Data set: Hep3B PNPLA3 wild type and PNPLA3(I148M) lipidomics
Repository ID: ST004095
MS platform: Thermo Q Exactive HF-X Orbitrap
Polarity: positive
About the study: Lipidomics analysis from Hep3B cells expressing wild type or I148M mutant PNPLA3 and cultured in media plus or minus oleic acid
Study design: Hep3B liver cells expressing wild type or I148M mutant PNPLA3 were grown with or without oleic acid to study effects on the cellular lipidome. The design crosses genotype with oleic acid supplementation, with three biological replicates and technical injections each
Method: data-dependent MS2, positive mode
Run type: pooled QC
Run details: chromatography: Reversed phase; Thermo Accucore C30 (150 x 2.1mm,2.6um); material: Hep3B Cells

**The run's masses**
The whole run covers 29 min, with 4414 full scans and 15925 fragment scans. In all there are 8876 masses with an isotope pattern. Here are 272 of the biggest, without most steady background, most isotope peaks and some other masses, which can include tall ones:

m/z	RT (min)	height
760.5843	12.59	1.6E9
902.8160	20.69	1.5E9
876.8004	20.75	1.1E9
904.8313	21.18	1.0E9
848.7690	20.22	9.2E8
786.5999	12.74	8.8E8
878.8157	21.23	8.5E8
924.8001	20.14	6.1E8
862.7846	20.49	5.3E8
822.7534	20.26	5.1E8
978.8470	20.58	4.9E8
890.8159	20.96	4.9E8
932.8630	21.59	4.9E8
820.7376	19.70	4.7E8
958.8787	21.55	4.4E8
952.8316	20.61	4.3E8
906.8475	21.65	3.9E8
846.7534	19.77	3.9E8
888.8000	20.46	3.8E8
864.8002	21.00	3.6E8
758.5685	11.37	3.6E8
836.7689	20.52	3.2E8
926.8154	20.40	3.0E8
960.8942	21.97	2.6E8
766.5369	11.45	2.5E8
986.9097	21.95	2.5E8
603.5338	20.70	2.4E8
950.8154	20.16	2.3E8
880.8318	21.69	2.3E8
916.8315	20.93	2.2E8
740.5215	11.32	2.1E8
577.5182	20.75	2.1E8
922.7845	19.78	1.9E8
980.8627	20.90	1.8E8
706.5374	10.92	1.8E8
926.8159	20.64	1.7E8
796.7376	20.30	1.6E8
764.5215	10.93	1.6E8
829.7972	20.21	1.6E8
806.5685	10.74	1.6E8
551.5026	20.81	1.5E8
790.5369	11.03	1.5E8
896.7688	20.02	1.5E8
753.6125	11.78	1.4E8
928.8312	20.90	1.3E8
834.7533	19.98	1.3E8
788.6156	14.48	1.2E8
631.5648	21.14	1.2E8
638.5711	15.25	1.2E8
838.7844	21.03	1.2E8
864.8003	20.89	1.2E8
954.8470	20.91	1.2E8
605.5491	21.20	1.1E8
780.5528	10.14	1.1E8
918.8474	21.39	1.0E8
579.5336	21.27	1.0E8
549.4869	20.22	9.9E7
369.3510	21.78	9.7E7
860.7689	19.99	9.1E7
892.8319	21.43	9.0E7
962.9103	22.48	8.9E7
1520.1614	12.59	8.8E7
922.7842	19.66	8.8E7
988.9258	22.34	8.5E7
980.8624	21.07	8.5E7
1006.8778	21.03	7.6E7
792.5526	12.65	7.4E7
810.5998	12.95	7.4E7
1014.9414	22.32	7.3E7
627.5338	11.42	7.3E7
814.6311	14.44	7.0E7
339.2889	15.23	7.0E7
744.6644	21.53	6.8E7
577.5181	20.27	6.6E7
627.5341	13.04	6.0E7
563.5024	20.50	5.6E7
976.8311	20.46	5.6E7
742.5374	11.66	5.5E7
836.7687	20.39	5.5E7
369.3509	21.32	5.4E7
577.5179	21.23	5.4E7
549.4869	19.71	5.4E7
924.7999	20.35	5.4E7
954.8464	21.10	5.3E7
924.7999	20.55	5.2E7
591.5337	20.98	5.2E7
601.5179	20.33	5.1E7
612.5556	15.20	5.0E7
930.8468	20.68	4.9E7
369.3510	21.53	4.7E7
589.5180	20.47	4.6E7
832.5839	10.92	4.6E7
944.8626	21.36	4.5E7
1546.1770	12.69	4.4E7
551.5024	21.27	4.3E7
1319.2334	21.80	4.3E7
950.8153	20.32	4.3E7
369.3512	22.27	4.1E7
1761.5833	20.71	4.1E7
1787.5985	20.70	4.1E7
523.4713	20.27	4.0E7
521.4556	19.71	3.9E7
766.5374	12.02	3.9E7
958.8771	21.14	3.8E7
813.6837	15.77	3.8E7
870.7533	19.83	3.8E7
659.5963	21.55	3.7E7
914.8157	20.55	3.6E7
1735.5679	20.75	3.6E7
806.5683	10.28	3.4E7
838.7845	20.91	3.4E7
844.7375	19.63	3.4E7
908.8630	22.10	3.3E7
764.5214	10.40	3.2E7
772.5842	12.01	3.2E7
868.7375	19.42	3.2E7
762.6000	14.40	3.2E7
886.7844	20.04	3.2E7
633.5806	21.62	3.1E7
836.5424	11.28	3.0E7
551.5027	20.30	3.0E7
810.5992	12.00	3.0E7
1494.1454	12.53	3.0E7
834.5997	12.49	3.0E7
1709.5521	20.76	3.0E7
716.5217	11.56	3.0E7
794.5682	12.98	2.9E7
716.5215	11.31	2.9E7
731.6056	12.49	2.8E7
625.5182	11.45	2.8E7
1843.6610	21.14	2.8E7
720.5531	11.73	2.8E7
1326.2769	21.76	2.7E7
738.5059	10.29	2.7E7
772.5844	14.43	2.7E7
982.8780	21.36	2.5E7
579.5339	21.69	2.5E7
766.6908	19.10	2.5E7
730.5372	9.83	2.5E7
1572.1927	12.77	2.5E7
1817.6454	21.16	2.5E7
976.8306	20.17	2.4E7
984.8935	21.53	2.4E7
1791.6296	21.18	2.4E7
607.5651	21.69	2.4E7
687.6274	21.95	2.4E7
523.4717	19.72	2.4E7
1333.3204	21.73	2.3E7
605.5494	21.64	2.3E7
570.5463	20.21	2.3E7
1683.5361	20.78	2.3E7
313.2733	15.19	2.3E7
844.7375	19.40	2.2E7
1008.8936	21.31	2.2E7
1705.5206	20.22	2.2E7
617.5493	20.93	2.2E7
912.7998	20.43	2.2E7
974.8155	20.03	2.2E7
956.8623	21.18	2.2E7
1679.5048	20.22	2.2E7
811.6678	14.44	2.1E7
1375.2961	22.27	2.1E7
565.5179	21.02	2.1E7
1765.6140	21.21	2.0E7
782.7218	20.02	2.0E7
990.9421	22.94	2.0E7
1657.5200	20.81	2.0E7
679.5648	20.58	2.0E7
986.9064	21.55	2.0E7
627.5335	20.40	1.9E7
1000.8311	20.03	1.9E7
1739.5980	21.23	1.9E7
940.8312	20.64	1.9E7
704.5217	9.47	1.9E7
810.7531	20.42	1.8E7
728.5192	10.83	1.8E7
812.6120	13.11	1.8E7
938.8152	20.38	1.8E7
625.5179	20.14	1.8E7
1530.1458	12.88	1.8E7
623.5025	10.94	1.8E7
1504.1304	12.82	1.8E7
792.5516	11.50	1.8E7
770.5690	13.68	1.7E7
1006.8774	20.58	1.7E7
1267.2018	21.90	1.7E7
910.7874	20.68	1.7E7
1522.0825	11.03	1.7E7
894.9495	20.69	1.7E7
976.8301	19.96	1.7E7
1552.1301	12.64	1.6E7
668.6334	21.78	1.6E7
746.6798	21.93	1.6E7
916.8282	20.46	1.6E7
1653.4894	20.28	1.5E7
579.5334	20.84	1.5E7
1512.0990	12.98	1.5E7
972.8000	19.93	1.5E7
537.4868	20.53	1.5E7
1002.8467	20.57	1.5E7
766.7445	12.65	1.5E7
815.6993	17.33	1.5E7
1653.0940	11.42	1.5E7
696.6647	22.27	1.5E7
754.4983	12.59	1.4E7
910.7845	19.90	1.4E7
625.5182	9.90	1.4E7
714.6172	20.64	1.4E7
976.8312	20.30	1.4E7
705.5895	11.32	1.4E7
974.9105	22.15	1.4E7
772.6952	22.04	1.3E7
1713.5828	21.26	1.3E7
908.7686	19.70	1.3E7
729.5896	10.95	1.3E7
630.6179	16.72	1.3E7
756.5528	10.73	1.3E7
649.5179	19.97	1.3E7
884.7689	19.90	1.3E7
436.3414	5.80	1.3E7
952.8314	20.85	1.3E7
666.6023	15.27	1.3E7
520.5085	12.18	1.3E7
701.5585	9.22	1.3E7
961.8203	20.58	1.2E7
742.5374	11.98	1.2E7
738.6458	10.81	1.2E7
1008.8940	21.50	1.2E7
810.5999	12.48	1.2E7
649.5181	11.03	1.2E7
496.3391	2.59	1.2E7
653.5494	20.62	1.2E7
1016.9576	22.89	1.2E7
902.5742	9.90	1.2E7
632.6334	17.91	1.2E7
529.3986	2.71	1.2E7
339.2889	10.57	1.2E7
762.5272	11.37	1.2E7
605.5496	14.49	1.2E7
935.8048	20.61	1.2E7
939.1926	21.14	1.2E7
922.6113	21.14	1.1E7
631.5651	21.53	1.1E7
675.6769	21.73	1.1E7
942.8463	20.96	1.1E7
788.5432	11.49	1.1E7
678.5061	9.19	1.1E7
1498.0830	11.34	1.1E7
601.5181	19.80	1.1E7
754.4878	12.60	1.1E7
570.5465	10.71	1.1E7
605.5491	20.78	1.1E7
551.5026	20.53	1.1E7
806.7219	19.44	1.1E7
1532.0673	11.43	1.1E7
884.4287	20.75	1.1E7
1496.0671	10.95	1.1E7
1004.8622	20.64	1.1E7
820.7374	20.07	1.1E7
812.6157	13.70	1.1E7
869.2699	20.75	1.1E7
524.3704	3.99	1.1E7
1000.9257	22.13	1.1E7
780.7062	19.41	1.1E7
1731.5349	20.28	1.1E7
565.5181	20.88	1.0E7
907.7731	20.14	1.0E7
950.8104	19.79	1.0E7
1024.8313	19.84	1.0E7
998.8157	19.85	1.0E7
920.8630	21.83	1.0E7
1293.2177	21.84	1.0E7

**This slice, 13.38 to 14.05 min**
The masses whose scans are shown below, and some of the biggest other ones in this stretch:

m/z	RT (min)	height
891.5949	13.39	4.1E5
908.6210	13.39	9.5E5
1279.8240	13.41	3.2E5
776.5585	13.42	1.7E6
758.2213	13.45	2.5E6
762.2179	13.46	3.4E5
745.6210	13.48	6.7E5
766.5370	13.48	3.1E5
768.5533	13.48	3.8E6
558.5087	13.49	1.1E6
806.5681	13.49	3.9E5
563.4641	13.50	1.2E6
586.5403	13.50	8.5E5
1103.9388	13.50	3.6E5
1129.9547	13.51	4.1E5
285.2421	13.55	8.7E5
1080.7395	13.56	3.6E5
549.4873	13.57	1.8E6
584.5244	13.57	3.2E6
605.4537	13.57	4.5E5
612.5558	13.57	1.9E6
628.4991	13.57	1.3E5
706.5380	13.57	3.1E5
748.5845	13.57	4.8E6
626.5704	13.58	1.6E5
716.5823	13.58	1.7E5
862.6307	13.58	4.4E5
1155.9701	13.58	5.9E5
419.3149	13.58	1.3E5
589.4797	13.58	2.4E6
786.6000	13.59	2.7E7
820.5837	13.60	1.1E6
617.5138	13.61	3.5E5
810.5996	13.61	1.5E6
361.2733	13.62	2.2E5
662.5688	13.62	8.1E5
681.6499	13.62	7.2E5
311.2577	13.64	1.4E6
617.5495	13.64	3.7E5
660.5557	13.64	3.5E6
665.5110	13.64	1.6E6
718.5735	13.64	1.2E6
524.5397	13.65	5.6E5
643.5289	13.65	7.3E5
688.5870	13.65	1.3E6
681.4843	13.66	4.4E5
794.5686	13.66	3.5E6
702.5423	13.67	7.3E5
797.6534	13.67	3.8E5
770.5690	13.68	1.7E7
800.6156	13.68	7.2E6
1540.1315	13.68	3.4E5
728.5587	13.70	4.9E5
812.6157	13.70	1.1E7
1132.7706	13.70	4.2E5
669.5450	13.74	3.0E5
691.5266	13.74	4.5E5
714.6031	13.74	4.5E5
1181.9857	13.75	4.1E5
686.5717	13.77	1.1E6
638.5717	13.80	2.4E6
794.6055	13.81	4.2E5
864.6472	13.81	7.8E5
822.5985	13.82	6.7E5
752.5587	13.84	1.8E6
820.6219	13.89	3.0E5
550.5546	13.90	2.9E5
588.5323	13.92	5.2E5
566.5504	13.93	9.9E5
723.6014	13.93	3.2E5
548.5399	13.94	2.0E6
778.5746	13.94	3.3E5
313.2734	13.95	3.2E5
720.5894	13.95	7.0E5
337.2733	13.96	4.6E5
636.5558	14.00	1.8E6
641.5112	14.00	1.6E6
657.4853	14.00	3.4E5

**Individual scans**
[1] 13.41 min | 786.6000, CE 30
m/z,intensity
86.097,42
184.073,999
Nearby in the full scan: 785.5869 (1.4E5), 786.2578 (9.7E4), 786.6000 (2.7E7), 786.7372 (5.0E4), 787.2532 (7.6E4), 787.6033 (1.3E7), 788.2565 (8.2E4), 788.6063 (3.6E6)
Composition C44H85NO8P+; not identified further. Class: Glycerophospholipids.
Peaks:
  184.073 = C5H15NO4P+
  86.097 = C5H12N+

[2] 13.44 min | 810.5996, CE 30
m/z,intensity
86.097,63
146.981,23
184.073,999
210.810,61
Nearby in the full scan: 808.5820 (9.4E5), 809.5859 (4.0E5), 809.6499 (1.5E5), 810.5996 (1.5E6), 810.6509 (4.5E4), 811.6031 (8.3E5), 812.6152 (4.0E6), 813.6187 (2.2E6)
Ion C46H85NO8P+, likely [M+H]+ of C46H84NO8P; structure open. Class: Glycerophospholipids.
Peaks:
  184.073 = C5H15NO4P+
  86.097 = C5H12N+

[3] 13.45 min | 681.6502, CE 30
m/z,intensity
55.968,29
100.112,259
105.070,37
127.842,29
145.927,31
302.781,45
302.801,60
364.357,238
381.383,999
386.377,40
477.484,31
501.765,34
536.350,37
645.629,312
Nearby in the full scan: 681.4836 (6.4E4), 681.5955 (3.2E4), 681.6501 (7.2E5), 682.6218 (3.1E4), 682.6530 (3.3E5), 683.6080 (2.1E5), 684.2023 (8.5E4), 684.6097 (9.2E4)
Composition C42H85N2O4+; not identified further.

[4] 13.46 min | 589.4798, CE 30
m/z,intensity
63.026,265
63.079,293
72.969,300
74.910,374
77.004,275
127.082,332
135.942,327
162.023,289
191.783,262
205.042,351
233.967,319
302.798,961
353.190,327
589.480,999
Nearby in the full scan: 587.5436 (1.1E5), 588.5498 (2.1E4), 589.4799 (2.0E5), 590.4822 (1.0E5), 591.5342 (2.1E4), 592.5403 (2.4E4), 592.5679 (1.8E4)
Tentative composition C35H66NaO5+. This ion alone may not settle the call. Some main peaks are unassigned, so the spectrum may be mixed.

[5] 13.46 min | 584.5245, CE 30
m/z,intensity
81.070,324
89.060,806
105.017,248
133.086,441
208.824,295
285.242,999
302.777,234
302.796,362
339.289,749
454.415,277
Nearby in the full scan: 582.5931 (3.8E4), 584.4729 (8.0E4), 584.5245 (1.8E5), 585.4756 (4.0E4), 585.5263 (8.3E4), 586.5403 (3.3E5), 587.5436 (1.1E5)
Elutes with scan 4, and the two masses fit one molecule, C35H66O5, as [M+Na]+ there and [M+NH4]+ here. So this ion is probably C35H70NO5+.

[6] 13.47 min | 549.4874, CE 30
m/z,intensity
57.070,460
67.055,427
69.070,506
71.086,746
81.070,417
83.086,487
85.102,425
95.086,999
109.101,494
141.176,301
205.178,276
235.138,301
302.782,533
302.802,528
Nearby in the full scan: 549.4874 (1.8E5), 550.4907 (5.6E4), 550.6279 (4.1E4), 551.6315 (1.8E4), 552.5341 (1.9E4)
Tentative composition C35H65O4+.
Peaks:
  109.101 = C8H13+
  95.086 = C7H11+
  85.102 = C6H13+
  83.086 = C6H11+
  81.070 = C6H9+
  71.086 = C5H11+
  69.070 = C5H9+
  67.055 = C5H7+
  57.070 = C4H9+

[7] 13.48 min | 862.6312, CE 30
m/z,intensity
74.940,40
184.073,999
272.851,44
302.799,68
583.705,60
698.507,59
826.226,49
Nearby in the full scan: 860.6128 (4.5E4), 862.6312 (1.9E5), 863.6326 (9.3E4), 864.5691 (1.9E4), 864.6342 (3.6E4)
PC 42:6, C50H88NO8P, [M+H]+; phosphatidylcholine by its class-specific fragments. Only the total of carbons and double bonds is known.
Peaks:
  184.073 = C5H15NO4P+

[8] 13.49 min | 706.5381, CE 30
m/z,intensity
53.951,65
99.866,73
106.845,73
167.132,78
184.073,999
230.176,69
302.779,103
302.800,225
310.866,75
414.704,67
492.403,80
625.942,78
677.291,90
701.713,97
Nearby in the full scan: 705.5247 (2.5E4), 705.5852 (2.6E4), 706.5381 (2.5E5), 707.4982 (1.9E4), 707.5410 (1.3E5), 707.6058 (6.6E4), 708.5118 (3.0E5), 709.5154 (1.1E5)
Lipid: PC 30:0 (C38H76NO8P, [M+H]+). Sum composition; the individual chains are not resolved.
Peaks:
  230.176 = C12H24NO3+
  184.073 = C5H15NO4P+

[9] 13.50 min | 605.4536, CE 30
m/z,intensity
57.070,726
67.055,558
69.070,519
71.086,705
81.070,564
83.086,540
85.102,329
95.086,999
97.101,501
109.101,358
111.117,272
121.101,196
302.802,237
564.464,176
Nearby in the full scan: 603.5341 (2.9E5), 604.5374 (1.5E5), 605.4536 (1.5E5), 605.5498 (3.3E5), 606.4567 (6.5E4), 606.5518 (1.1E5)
Appears at about the same time as scan 4, and together they fit one molecule, C35H66O5, as [M+Na]+ there and [M+K]+ here. That would make the ion C35H66KO5+.
Peaks:
  121.101 = C9H13+
  111.117 = C8H15+
  109.101 = C8H13+
  97.101 = C7H13+
  95.086 = C7H11+
  85.102 = C6H13+
  83.086 = C6H11+
  81.070 = C6H9+
  71.086 = C5H11+
  69.070 = C5H9+
  67.055 = C5H7+
  57.070 = C4H9+

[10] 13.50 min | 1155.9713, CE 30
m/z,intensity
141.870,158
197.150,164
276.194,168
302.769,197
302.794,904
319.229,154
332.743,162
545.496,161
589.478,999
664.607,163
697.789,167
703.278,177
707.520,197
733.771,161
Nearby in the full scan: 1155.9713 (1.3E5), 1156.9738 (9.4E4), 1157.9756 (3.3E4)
Appears at about the same time as scan 4, and together they fit one molecule, C35H66O5, as [M+Na]+ there and [2M+Na]+ here. So this ion is probably C70H132NaO10+.

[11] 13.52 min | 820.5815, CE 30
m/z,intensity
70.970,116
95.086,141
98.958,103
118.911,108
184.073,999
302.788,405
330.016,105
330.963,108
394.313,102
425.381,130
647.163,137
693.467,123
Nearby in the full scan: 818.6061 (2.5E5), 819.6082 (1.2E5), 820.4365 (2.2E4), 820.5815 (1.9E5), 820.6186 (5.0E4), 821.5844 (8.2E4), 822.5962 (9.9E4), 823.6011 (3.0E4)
Composition C47H83NO8P+; not identified further. This scan alone may not settle the call.

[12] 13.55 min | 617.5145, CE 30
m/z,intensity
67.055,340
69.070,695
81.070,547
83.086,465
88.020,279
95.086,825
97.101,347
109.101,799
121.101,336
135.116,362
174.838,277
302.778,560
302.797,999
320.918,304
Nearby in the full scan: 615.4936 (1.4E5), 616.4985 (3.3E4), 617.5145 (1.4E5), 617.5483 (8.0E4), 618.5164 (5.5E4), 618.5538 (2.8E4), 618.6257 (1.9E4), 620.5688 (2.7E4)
No confident match or formula.

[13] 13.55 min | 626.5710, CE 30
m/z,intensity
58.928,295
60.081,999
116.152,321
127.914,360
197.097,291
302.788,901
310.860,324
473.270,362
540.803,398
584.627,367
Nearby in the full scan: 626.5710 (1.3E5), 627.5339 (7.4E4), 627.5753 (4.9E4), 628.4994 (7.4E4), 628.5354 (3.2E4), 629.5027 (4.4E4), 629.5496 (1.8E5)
Tentative composition C38H76NO5+. Some main peaks are unassigned, so the spectrum may be mixed.

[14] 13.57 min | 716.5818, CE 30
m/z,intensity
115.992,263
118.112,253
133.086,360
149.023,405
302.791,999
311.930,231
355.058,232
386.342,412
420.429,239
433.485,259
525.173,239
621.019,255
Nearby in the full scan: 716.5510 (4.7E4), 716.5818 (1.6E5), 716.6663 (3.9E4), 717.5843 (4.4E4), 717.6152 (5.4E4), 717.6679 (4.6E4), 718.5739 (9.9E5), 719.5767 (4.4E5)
Unknown.

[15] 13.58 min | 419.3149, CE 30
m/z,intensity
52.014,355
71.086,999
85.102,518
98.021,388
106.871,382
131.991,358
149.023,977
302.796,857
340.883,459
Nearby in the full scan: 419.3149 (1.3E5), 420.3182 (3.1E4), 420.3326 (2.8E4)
[M+H]+ of C26H42O4; best candidate, uncertain: Maxacalcitol, C=C1C(=CC=C2CCCC3(C)C2CCC3C(C)OCCC(C)(C)O)CC(O)CC1O.

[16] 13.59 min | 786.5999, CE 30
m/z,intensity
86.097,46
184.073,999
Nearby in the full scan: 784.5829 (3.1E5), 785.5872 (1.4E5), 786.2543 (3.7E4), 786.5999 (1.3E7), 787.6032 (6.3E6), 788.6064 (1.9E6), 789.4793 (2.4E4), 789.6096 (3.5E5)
Composition C44H85NO8P+; not identified further. Class: Glycerophospholipids.
Peaks:
  184.073 = C5H15NO4P+
  86.097 = C5H12N+

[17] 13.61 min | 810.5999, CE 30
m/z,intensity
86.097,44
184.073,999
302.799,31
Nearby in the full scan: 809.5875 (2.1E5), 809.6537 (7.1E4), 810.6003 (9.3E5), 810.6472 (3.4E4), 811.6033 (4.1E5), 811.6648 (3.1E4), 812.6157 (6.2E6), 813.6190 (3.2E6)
PC 38:4, C46H84NO8P, [M+H]+; phosphatidylcholine by its class-specific fragments. Sum composition; the individual chains are not resolved.
Peaks:
  184.073 = C5H15NO4P+
  86.097 = C5H12N+

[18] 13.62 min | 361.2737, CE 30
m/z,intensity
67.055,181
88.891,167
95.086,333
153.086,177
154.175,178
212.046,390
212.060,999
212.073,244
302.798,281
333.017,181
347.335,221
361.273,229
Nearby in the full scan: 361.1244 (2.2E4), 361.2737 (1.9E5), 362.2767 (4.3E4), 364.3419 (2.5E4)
Not annotated.

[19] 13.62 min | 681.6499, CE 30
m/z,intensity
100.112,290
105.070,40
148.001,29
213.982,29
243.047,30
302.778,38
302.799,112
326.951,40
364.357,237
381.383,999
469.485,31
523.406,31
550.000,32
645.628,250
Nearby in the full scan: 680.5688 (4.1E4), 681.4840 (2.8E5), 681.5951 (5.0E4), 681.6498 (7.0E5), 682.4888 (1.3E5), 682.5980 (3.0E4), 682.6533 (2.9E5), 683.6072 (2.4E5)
Composition C42H85N2O4+; not identified further.

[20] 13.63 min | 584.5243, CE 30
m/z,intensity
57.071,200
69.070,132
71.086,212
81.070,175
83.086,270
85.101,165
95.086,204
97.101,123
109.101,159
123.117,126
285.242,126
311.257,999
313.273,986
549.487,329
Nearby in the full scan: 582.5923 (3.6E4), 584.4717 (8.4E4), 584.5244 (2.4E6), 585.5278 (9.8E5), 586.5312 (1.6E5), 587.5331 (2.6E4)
Comes out with scan 4, and together they fit one molecule, C35H66O5, as [M+Na]+ there and [M+NH4]+ here. DG 16:0_16:1, C35H66O5, [M+NH4]+; diacylglycerol by its class-specific fragments. Double-bond positions are not determined.
Peaks:
  123.117 = C9H15+
  109.101 = C8H13+
  97.101 = C7H13+
  95.086 = C7H11+
  85.101 = C6H13+
  83.086 = C6H11+
  81.070 = C6H9+
  71.086 = C5H11+
  69.070 = C5H9+
  57.071 = C4H9+

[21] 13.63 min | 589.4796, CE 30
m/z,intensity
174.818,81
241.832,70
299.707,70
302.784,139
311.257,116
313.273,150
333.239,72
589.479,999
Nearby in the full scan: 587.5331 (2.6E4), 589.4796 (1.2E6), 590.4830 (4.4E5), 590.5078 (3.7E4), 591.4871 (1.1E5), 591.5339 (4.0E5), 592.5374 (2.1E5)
Comes out with scan 20, and the two masses fit one molecule, C35H66O5, as [M+NH4]+ there and [M+Na]+ here. That would make the ion C35H66NaO5+.

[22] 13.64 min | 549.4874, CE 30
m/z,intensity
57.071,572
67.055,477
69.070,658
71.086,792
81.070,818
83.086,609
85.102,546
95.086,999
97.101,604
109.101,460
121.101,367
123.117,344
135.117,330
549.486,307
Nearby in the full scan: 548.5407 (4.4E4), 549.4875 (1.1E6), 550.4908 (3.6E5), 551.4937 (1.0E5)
Ion C35H65O4+, likely [M+H-H2O]+ of C35H66O5; structure open. Class: Glycerolipids.
Peaks:
  549.486 = C35H65O4+ precursor
  135.117 = C10H15+
  123.117 = C9H15+
  121.101 = C9H13+
  109.101 = C8H13+
  97.101 = C7H13+
  95.086 = C7H11+
  85.102 = C6H13+
  83.086 = C6H11+
  81.070 = C6H9+
  71.086 = C5H11+
  69.070 = C5H9+
  67.055 = C5H7+
  57.071 = C4H9+

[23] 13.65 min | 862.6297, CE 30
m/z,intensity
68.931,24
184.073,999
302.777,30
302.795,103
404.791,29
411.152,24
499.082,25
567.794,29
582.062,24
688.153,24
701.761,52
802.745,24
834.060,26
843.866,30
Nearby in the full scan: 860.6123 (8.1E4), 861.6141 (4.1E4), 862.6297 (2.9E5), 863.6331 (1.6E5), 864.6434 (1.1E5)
Lipid: PC 42:6 (C50H88NO8P, [M+H]+).
Peaks:
  184.073 = C5H15NO4P+

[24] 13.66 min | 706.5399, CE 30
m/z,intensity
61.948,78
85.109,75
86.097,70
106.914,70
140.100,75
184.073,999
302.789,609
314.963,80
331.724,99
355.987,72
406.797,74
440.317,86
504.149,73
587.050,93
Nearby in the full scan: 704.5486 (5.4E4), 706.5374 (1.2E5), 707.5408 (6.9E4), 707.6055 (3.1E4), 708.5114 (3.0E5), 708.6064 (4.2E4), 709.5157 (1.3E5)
Fragments are those of a phosphatidylcholine. Mass fits PC 30:0, C38H76NO8P, as [M+H]+.
Peaks:
  184.073 = C5H15NO4P+
  86.097 = C5H12N+

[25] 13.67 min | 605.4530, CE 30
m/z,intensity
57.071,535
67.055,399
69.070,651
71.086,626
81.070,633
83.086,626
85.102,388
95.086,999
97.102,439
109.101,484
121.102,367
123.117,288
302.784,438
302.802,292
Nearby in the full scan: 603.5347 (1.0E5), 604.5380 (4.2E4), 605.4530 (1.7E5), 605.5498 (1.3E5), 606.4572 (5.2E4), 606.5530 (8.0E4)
Comes out with scan 20, and together they fit one molecule, C35H66O5, as [M+NH4]+ there and [M+K]+ here. The ion is then C35H66KO5+.
Peaks:
  123.117 = C9H15+
  121.102 = C9H13+
  109.101 = C8H13+
  97.102 = C7H13+
  95.086 = C7H11+
  85.102 = C6H13+
  83.086 = C6H11+
  81.070 = C6H9+
  71.086 = C5H11+
  69.070 = C5H9+
  67.055 = C5H7+
  57.071 = C4H9+

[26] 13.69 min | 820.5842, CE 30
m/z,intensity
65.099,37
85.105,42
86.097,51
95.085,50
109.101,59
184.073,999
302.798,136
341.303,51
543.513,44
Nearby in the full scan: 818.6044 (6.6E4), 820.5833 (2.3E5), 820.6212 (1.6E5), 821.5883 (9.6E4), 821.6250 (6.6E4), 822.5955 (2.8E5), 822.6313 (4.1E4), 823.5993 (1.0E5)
Composition C47H83NO8P+; not identified further. Class: Glycerophospholipids.
Peaks:
  543.513 = C37H67O2+
  184.073 = C5H15NO4P+
  109.101 = C8H13+
  95.085 = C7H11+
  86.097 = C5H12N+

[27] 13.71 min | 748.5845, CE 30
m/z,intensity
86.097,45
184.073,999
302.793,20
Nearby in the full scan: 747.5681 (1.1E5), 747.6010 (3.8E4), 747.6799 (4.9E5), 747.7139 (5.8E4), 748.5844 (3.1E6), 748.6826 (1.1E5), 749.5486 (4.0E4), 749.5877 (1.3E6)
Ion C41H83NO8P+, likely [M+H]+ of C41H82NO8P; structure open. Class: Glycerophospholipids.
Peaks:
  184.073 = C5H15NO4P+
  86.097 = C5H12N+

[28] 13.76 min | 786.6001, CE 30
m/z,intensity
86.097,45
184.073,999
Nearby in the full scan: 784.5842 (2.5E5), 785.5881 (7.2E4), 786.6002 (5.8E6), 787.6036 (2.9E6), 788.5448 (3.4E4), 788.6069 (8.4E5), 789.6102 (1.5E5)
Composition C44H85NO8P+; not identified further. Class: Glycerophospholipids.
Peaks:
  184.073 = C5H15NO4P+
  86.097 = C5H12N+

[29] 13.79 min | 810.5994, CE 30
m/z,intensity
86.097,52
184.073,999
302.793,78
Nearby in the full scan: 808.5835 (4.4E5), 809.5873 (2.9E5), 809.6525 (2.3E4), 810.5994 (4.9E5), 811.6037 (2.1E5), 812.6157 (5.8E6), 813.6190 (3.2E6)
Level 3: PC 38:4 | C46H84NO8P | [M+H]+. Only the total of carbons and double bonds is known.
Peaks:
  184.073 = C5H15NO4P+
  86.097 = C5H12N+

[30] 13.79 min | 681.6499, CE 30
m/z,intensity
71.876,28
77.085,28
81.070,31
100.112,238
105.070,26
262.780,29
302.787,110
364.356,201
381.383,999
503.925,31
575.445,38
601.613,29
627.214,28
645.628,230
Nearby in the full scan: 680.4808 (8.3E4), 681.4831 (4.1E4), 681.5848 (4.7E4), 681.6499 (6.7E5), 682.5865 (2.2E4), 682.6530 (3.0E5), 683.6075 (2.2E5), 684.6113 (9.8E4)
Composition C42H85N2O4+; not identified further.

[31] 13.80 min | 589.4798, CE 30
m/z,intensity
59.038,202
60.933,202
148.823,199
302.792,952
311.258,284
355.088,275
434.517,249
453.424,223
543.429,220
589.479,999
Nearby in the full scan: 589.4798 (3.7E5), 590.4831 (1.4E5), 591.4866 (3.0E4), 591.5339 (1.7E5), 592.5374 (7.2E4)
Comes out with scan 20, and together they fit one molecule, C35H66O5, as [M+NH4]+ there and [M+Na]+ here. That would make the ion C35H66NaO5+.

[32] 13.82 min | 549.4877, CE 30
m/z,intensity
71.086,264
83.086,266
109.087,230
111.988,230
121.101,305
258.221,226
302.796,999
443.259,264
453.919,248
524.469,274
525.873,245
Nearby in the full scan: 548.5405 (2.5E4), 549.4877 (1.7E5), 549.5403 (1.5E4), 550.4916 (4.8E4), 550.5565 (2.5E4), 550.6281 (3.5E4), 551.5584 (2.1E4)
Composition C35H65O4+; not identified further. This scan alone may not settle the call. Some main peaks are unassigned, so the spectrum may be mixed.

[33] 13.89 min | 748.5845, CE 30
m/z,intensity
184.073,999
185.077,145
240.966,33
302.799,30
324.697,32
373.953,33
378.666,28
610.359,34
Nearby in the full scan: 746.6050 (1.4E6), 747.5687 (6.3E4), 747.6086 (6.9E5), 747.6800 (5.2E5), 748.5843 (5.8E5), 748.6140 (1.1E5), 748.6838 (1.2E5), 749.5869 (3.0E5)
Fragments are those of a phosphatidylcholine. Mass fits PC 33:0, C41H82NO8P, as [M+H]+. Sum composition; the individual chains are not resolved.
Peaks:
  184.073 = C5H15NO4P+

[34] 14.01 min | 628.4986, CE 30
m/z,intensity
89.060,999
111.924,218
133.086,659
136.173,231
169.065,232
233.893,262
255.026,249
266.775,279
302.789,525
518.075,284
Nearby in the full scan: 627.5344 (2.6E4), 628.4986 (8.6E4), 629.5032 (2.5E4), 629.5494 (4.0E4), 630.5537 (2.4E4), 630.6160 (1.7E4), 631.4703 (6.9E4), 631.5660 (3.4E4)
Tentative composition C32H70NO10+. Some main peaks are unassigned, so the spectrum may be mixed.

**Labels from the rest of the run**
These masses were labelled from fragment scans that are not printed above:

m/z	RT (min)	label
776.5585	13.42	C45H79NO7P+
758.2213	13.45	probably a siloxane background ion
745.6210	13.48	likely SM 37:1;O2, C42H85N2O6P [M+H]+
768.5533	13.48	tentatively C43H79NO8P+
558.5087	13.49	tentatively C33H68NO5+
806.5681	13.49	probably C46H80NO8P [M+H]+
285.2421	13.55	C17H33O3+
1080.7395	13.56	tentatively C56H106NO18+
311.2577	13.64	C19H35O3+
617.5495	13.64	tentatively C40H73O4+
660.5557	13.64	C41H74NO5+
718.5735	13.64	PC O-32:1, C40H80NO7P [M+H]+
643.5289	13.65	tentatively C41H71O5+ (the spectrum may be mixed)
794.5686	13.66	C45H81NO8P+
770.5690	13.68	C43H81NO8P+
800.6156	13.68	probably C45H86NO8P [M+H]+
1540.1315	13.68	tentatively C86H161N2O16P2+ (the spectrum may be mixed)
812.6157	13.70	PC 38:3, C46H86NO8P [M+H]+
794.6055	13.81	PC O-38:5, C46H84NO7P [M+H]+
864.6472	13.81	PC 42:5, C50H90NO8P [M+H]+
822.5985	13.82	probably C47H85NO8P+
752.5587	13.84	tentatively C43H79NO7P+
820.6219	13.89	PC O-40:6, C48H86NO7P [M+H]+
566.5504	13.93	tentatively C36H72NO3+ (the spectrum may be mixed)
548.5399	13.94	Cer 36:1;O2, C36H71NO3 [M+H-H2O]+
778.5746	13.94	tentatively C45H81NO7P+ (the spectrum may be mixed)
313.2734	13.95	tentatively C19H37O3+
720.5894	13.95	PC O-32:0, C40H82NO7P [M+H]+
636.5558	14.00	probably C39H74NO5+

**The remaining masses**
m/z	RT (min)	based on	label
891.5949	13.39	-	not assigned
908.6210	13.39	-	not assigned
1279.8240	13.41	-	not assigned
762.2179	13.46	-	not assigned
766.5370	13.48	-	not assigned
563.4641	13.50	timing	probably [M+Na]+ of the molecule that gives 558.5087 (tentatively C33H64O5)
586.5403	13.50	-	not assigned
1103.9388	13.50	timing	probably [2M+Na]+ of the molecule that gives 558.5087 (tentatively C33H64O5)
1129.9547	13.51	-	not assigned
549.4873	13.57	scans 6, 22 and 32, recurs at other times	probably C35H66O5 [M+H-H2O]+ (perhaps background, or a peak's tail)
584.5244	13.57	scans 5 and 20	DG 16:0_16:1, C35H66O5 [M+NH4]+
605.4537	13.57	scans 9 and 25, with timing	probably [M+K]+ of the molecule that gives 584.5244 (DG 16:0_16:1)
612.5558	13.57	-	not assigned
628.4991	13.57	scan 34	tentatively C32H70NO10+ (the spectrum may be mixed)
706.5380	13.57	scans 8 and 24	PC 30:0, C38H76NO8P [M+H]+
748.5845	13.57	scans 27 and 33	PC 33:0, C41H82NO8P [M+H]+
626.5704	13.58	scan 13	tentatively C38H76NO5+ (the spectrum may be mixed)
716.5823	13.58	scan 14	not assigned
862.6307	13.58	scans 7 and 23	PC 42:6, C50H88NO8P [M+H]+
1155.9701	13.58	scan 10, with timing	probably [2M+Na]+ of the molecule that gives 584.5244 (DG 16:0_16:1)
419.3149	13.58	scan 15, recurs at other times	tentatively Maxacalcitol, C26H42O4 [M+H]+ (perhaps background, or a peak's tail)
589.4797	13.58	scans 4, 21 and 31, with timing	probably [M+Na]+ of the molecule that gives 584.5244 (DG 16:0_16:1)
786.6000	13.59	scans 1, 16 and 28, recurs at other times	C44H85NO8P+ (perhaps background, or a peak's tail)
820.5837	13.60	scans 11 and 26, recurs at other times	probably C47H83NO8P+ (perhaps background, or a peak's tail)
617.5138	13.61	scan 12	not assigned
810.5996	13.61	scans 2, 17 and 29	PC 38:4, C46H84NO8P [M+H]+
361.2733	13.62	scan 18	not assigned
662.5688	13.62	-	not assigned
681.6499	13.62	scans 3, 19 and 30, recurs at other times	probably C42H85N2O4+ (perhaps background, or a peak's tail)
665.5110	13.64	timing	probably [M+Na]+ of the molecule that gives 660.5557 (C41H70O5)
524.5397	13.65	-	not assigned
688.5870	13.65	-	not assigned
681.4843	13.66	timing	probably [M+K]+ of the molecule that gives 660.5557 (C41H70O5)
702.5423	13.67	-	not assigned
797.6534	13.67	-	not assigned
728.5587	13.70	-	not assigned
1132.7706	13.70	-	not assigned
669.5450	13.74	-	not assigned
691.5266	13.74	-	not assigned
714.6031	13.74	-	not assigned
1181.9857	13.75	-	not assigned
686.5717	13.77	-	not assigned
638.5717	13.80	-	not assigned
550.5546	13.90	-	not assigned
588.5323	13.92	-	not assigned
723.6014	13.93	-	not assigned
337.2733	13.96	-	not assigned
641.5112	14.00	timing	probably [M+Na]+ of the molecule that gives 636.5558 (C39H70O5)
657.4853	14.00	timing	probably [M+K]+ of the molecule that gives 636.5558 (C39H70O5)

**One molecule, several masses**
- At 13.49 min, 3 masses probably come from one molecule, C33H64O5: 558.5087 [M+NH4]+, 563.4641 [M+Na]+ and 1103.9388 [2M+Na]+.
- At 13.57 min, 4 masses probably come from one molecule, DG 16:0_16:1 (C35H66O5): 584.5244 [M+NH4]+, 589.4797 [M+Na]+, 605.4537 [M+K]+ and 1155.9701 [2M+Na]+.
- At 13.64 min, 3 masses probably come from one molecule, C41H70O5: 660.5557 [M+NH4]+, 665.5110 [M+Na]+ and 681.4843 [M+K]+.
- At 14.00 min, 3 masses probably come from one molecule, C39H70O5: 636.5558 [M+NH4]+, 641.5112 [M+Na]+ and 657.4853 [M+K]+.